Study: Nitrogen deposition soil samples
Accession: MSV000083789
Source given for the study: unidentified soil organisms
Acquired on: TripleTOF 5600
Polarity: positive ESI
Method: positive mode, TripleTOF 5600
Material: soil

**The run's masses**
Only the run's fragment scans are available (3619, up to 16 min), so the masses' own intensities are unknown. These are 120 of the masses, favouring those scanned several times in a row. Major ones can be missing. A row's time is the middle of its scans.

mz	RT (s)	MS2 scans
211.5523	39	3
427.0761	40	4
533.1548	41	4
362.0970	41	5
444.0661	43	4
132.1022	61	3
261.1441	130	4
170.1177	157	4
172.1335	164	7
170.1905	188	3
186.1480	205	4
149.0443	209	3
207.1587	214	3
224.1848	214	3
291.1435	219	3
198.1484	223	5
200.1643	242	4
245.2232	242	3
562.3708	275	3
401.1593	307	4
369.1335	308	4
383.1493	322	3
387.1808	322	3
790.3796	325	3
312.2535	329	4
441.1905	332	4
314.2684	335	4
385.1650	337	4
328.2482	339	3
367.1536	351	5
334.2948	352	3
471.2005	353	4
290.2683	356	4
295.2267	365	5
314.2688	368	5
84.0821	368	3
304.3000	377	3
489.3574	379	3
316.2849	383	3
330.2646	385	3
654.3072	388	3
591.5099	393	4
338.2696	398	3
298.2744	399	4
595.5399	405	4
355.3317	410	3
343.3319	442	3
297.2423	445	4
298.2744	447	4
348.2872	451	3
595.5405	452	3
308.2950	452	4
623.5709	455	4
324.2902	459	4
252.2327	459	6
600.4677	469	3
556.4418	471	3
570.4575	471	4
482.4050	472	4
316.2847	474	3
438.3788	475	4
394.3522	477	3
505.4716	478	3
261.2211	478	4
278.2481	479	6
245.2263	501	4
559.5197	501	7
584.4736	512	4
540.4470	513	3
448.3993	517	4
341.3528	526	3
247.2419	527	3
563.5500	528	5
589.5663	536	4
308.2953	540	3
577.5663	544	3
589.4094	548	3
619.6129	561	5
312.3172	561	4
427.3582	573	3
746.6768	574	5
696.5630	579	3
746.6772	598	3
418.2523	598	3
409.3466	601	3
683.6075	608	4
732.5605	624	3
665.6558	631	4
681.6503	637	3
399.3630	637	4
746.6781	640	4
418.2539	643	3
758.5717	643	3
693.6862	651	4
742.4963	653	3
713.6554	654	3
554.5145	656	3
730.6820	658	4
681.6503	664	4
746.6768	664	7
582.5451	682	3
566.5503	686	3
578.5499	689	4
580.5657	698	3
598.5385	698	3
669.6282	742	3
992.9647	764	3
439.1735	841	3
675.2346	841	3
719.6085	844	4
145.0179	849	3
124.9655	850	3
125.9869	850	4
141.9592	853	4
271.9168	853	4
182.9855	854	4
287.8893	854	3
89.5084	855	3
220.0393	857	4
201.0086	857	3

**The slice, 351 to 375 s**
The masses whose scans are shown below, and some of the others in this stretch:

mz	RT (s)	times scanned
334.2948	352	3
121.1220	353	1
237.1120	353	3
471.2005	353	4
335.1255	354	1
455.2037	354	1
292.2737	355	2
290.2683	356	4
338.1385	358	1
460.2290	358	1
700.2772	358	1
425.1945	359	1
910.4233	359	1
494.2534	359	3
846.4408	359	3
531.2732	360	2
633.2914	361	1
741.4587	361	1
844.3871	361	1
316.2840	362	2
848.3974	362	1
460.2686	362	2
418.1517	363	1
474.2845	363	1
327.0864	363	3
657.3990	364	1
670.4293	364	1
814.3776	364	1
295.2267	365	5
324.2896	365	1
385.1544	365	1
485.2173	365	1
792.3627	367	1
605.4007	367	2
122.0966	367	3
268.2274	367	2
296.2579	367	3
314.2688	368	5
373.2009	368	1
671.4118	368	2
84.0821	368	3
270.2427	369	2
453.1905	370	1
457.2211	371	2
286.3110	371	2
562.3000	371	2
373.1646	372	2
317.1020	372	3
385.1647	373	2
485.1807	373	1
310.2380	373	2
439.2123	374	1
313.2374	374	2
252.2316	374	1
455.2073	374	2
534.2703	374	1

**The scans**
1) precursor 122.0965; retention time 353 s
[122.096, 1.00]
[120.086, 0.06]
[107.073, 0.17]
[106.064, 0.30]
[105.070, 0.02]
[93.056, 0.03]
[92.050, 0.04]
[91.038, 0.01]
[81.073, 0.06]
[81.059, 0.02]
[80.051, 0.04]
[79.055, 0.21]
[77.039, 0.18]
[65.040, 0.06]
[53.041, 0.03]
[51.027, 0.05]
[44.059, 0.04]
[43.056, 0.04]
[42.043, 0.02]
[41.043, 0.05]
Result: Ion formula C8H12N+; adduct and structure open. This scan alone may not settle the call.

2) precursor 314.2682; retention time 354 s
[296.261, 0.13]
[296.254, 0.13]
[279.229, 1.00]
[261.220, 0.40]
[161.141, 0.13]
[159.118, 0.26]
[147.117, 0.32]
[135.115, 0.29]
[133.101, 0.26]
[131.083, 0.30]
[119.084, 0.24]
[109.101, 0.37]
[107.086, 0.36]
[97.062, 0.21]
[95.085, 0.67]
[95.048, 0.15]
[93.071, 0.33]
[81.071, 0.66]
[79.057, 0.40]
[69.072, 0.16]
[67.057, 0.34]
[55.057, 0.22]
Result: Ion formula C18H36NO3+; adduct and structure open. Confidence 1.00.
Fragment ions: 81.071 = C6H9+; 93.071 = C7H9+; 95.048 = C6H7O+; 95.085 = C7H11+; 107.086 = C8H11+; 109.101 = C8H13+; 133.101 = C10H13+; 147.117 = C11H15+; 159.118 = C12H15+; 261.220 = C18H29O+ (loss of 2 H2O + NH3)

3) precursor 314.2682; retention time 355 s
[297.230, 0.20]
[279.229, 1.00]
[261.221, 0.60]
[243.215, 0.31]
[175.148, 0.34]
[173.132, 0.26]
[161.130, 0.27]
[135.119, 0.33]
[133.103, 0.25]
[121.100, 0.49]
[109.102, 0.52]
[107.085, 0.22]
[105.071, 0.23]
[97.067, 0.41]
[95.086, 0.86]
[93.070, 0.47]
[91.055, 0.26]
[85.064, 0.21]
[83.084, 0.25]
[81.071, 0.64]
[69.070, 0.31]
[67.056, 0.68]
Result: Ion formula C18H36NO3+; adduct and structure open. This scan alone may not settle the call.

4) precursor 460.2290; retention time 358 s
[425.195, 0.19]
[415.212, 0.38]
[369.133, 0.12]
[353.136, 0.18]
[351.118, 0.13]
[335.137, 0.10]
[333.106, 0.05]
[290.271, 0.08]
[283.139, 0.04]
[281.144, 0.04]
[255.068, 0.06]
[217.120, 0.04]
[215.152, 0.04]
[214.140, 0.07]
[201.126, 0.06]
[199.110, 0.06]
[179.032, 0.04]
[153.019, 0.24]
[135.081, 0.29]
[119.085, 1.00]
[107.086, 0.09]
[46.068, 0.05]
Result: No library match. Formula: undetermined. Small ions: 119.085 C9H11+, 107.086 C8H11+.

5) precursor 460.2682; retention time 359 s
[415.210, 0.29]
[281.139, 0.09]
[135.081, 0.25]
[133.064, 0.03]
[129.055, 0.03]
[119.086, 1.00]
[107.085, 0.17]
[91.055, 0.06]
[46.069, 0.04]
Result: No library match. Formula: undetermined. Neutral losses: C2H7N to 415.210. Small ions: 135.081 C9H11O+, 119.086 C9H11+, 107.085 C8H11+, 91.055 C7H7+.

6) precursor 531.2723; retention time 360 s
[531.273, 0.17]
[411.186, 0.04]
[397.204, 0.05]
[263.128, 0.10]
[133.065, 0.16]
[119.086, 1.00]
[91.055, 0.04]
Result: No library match. Formula candidates: C25H43N2O8S+, score 0.08. Small ions: 119.086 C9H11+.

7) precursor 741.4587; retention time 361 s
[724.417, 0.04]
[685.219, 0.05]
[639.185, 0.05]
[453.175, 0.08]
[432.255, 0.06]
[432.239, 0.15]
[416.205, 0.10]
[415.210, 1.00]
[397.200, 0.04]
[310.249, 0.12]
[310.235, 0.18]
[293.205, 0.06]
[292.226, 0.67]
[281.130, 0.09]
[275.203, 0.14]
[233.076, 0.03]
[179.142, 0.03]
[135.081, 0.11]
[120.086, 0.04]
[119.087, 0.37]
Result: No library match. Formula: undetermined. Small ions: 135.081 C9H11O+, 119.087 C9H11+.

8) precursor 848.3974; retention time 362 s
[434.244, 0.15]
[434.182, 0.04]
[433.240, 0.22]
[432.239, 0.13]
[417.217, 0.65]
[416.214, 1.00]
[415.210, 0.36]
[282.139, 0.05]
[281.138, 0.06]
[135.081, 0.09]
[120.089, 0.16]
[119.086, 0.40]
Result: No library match. Formula: undetermined. Small ions: 135.081 C9H11O+, 119.086 C9H11+.

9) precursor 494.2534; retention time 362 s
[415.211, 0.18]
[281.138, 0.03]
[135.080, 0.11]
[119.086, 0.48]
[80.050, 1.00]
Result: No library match. Formula candidates: C29H36NO6+, score 0.61. Assuming C29H36NO6+: fragments: 415.211 C24H31O6+, 135.080 C9H11O+, 119.086 C9H11+, 80.050 C5H6N+.

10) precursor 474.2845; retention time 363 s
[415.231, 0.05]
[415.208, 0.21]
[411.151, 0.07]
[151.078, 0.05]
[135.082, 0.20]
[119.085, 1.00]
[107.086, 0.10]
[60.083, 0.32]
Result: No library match. Formula: undetermined. Small ions: 135.082 C9H11O+, 119.085 C9H11+, 107.086 C8H11+.

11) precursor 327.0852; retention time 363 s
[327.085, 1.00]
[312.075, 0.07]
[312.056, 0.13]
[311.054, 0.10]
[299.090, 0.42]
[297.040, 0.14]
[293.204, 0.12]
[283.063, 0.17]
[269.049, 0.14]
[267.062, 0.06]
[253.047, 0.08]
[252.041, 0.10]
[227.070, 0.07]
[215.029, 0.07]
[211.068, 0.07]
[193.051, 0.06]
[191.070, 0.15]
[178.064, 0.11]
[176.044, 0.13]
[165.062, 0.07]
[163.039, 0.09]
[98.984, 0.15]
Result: Tentative composition C18H15O6+.

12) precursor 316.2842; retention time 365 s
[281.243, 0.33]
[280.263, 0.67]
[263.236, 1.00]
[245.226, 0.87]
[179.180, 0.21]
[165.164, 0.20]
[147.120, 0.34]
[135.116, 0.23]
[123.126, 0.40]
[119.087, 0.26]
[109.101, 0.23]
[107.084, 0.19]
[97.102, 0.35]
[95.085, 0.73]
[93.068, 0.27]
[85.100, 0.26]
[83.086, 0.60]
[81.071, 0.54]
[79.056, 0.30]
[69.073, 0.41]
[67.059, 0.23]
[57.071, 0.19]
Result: Ion formula C18H38NO3+; adduct and structure open. Confidence 0.96.
Fragment ions: 57.071 = C4H9+; 83.086 = C6H11+; 95.085 = C7H11+; 97.102 = C7H13+; 109.101 = C8H13+; 165.164 = C12H21+; 245.226 = C18H29+; 263.236 = C18H31O+ (loss of 2 H2O + NH3); 280.263 = C18H34NO+ (loss of 2 H2O)

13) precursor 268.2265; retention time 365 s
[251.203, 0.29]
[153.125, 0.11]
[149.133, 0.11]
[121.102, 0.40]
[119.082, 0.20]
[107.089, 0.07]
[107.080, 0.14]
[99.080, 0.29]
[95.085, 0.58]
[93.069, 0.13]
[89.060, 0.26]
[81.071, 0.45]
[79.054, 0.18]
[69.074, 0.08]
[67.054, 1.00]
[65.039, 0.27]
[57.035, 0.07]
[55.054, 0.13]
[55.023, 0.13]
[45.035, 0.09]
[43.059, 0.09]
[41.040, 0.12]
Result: Ion formula C16H30NO2+; adduct and structure open. Confidence 0.99.
Fragment ions: 55.054 = C4H7+; 57.035 = C3H5O+; 65.039 = C5H5+; 67.054 = C5H7+; 79.054 = C6H7+; 81.071 = C6H9+; 95.085 = C7H11+; 99.080 = C6H11O+; 121.102 = C9H13+; 149.133 = C11H17+

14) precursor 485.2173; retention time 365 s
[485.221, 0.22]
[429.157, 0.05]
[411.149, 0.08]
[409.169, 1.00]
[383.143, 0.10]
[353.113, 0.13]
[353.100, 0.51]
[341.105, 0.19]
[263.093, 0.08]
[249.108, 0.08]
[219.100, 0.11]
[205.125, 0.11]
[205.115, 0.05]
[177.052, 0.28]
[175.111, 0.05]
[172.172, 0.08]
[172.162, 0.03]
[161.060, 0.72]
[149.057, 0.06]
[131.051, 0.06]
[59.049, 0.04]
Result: Tentative composition C27H33O8+. This scan alone may not settle the call.

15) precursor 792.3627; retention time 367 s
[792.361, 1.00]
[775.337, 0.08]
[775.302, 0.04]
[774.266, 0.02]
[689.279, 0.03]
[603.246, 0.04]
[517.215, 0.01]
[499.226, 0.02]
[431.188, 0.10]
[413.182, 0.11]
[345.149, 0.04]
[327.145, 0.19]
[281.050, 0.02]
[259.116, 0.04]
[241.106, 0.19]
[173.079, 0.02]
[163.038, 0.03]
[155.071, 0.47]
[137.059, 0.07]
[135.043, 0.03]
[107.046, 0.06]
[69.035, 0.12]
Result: Tentative composition C36H58NO18+. Confidence 0.82.
Fragment ions: 137.059 = C8H9O2+; 155.071 = C8H11O3+; 163.038 = C9H7O3+; 281.050 = C9H13O10+; 327.145 = C16H23O7+; 345.149 = C23H21O3+; 413.182 = C20H29O9+; 603.246 = C24H43O17+; 689.279 = C35H45O14+; 775.337 = C36H55O18+ (loss of NH3); 792.361 = precursor

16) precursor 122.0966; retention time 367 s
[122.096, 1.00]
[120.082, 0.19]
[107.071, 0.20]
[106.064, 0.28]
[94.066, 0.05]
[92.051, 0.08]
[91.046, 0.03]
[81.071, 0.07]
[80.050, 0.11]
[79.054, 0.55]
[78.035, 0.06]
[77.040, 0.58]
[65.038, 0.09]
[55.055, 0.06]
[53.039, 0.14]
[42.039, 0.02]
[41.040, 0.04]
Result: Ion formula C8H12N+; adduct and structure open. This scan alone may not settle the call.

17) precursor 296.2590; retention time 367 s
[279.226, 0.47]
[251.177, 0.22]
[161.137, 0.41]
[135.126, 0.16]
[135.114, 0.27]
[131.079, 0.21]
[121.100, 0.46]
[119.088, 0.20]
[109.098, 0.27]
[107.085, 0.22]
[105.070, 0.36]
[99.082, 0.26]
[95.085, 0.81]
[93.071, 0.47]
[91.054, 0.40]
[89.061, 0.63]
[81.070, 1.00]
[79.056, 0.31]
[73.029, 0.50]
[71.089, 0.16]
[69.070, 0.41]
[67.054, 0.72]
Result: Ion formula C18H34NO2+; adduct and structure open. Confidence 0.95.
Fragment ions: 67.054 = C5H7+; 69.070 = C5H9+; 73.029 = C3H5O2+; 81.070 = C6H9+; 91.054 = C7H7+; 93.071 = C7H9+; 95.085 = C7H11+; 105.070 = C8H9+; 107.085 = C8H11+

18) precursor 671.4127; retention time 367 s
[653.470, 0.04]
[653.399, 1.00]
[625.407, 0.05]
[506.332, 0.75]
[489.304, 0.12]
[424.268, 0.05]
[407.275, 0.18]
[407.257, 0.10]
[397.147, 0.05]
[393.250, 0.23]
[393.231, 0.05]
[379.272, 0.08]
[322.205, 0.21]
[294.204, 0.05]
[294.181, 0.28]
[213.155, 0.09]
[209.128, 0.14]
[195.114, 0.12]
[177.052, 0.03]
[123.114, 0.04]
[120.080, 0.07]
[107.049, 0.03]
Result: C35H55N6O7+; most likely C35H54N6O7 as [M+H]+. No structure assigned. This scan alone may not settle the call. Confidence 0.70.
Fragment ions: 120.080 = C8H10N+; 195.114 = C10H15N2O2+; 294.181 = C15H24N3O3+; 294.204 = C12H28N3O5+; 393.250 = C20H33N4O4+; 397.147 = C15H21N6O7+; 424.268 = C23H38NO6+; 625.407 = C34H53N6O5+ (loss of CH2O2); 653.399 = C35H53N6O6+ (loss of H2O)

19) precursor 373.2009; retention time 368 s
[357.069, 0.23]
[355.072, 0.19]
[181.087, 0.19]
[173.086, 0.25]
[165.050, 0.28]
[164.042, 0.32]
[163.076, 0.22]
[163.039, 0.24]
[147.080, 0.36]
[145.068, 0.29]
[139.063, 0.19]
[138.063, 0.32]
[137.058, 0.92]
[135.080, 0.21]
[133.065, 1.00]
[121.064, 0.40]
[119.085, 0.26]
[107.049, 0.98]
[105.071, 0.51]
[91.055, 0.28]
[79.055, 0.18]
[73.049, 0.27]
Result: Ion formula C22H29O5+; adduct and structure open. Another ion of the same compound would help confirm this.

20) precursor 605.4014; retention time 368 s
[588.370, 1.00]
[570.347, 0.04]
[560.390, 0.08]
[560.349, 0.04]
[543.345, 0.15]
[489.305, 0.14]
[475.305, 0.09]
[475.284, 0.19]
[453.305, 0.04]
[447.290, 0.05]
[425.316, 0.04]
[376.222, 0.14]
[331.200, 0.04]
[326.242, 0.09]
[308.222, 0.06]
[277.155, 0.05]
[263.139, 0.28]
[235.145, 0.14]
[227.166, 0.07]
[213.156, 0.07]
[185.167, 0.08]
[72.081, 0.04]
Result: C31H53N6O6+; most likely C31H49N5O6 as [M+NH4]+. No structure assigned.

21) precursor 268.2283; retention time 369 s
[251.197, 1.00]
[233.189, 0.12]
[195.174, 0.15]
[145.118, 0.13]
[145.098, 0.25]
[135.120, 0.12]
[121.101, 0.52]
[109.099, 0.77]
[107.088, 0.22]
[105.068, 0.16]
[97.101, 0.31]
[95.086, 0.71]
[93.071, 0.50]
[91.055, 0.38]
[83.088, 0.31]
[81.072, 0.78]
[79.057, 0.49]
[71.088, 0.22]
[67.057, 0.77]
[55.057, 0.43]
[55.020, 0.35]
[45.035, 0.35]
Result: Ion formula C16H30NO2+; adduct and structure open. This scan alone may not settle the call. Some main peaks are unassigned, so the spectrum may be mixed.

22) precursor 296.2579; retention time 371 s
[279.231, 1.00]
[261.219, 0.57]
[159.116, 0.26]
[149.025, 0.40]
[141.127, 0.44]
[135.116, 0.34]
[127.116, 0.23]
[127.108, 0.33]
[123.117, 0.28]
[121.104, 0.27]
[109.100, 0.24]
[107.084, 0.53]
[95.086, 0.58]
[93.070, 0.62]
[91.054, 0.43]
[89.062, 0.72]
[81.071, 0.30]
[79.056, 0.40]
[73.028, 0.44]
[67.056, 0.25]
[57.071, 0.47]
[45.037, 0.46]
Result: Ion formula C18H34NO2+; adduct and structure open. This scan alone may not settle the call.

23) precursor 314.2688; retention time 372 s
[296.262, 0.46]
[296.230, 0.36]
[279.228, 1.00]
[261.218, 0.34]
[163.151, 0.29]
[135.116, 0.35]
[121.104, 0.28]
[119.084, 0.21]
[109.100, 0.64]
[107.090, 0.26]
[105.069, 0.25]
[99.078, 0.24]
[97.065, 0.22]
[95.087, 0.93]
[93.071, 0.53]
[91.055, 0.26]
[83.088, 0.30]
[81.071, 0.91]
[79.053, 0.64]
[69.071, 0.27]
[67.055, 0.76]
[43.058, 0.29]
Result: Ion formula C18H36NO3+; adduct and structure open. This scan alone may not settle the call.

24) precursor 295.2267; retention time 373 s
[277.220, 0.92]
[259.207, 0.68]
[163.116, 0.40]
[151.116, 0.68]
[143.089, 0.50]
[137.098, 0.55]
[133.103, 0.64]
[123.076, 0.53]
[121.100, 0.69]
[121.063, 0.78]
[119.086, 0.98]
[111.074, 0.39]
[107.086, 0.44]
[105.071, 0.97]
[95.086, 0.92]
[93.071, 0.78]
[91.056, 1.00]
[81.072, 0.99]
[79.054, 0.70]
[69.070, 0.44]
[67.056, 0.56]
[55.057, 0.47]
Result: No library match. Formula: undetermined. Neutral losses: 2 H2O to 259.207. Small ions: 119.086 C9H11+, 107.086 C8H11+, 105.071 C8H9+, 95.086 C7H11+, 93.071 C7H9+, 79.054 C6H7+, 69.070 C5H9+.

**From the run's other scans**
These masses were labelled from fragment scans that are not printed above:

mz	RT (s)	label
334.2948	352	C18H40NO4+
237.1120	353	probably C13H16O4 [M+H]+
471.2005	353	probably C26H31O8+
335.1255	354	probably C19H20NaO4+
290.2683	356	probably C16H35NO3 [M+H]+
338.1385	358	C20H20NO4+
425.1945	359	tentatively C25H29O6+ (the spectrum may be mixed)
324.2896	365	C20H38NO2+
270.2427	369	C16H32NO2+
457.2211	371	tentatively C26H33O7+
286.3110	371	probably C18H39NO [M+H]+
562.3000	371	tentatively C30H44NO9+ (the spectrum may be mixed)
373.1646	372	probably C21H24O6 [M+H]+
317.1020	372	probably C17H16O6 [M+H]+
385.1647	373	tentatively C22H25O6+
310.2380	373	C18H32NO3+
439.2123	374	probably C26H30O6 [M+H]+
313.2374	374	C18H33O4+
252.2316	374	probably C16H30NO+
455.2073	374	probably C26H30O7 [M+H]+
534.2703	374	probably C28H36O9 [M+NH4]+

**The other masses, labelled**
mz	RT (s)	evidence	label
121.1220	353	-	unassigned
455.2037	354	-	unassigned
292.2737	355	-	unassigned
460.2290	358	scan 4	unassigned
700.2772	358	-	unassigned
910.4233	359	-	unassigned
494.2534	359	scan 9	unassigned
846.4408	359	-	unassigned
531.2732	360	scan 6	unassigned
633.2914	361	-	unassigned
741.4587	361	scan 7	unassigned
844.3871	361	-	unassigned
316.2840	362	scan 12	C18H38NO3+
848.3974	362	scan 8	unassigned
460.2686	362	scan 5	unassigned
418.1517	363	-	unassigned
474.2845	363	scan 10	unassigned
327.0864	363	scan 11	tentatively C18H15O6+
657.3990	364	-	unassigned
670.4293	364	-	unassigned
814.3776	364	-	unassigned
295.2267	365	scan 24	unassigned
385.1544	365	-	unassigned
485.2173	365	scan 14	tentatively C27H33O8+
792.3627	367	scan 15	tentatively C36H58NO18+
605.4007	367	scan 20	probably C31H49N5O6 [M+NH4]+
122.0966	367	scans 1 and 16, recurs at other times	probably C8H12N+ (perhaps background, or a peak's tail)
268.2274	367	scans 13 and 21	C16H30NO2+
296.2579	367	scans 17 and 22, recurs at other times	C18H34NO2+ (perhaps background, or a peak's tail)
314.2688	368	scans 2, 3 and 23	C18H36NO3+
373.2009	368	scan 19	probably C22H29O5+
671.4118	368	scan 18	probably C35H54N6O7 [M+H]+
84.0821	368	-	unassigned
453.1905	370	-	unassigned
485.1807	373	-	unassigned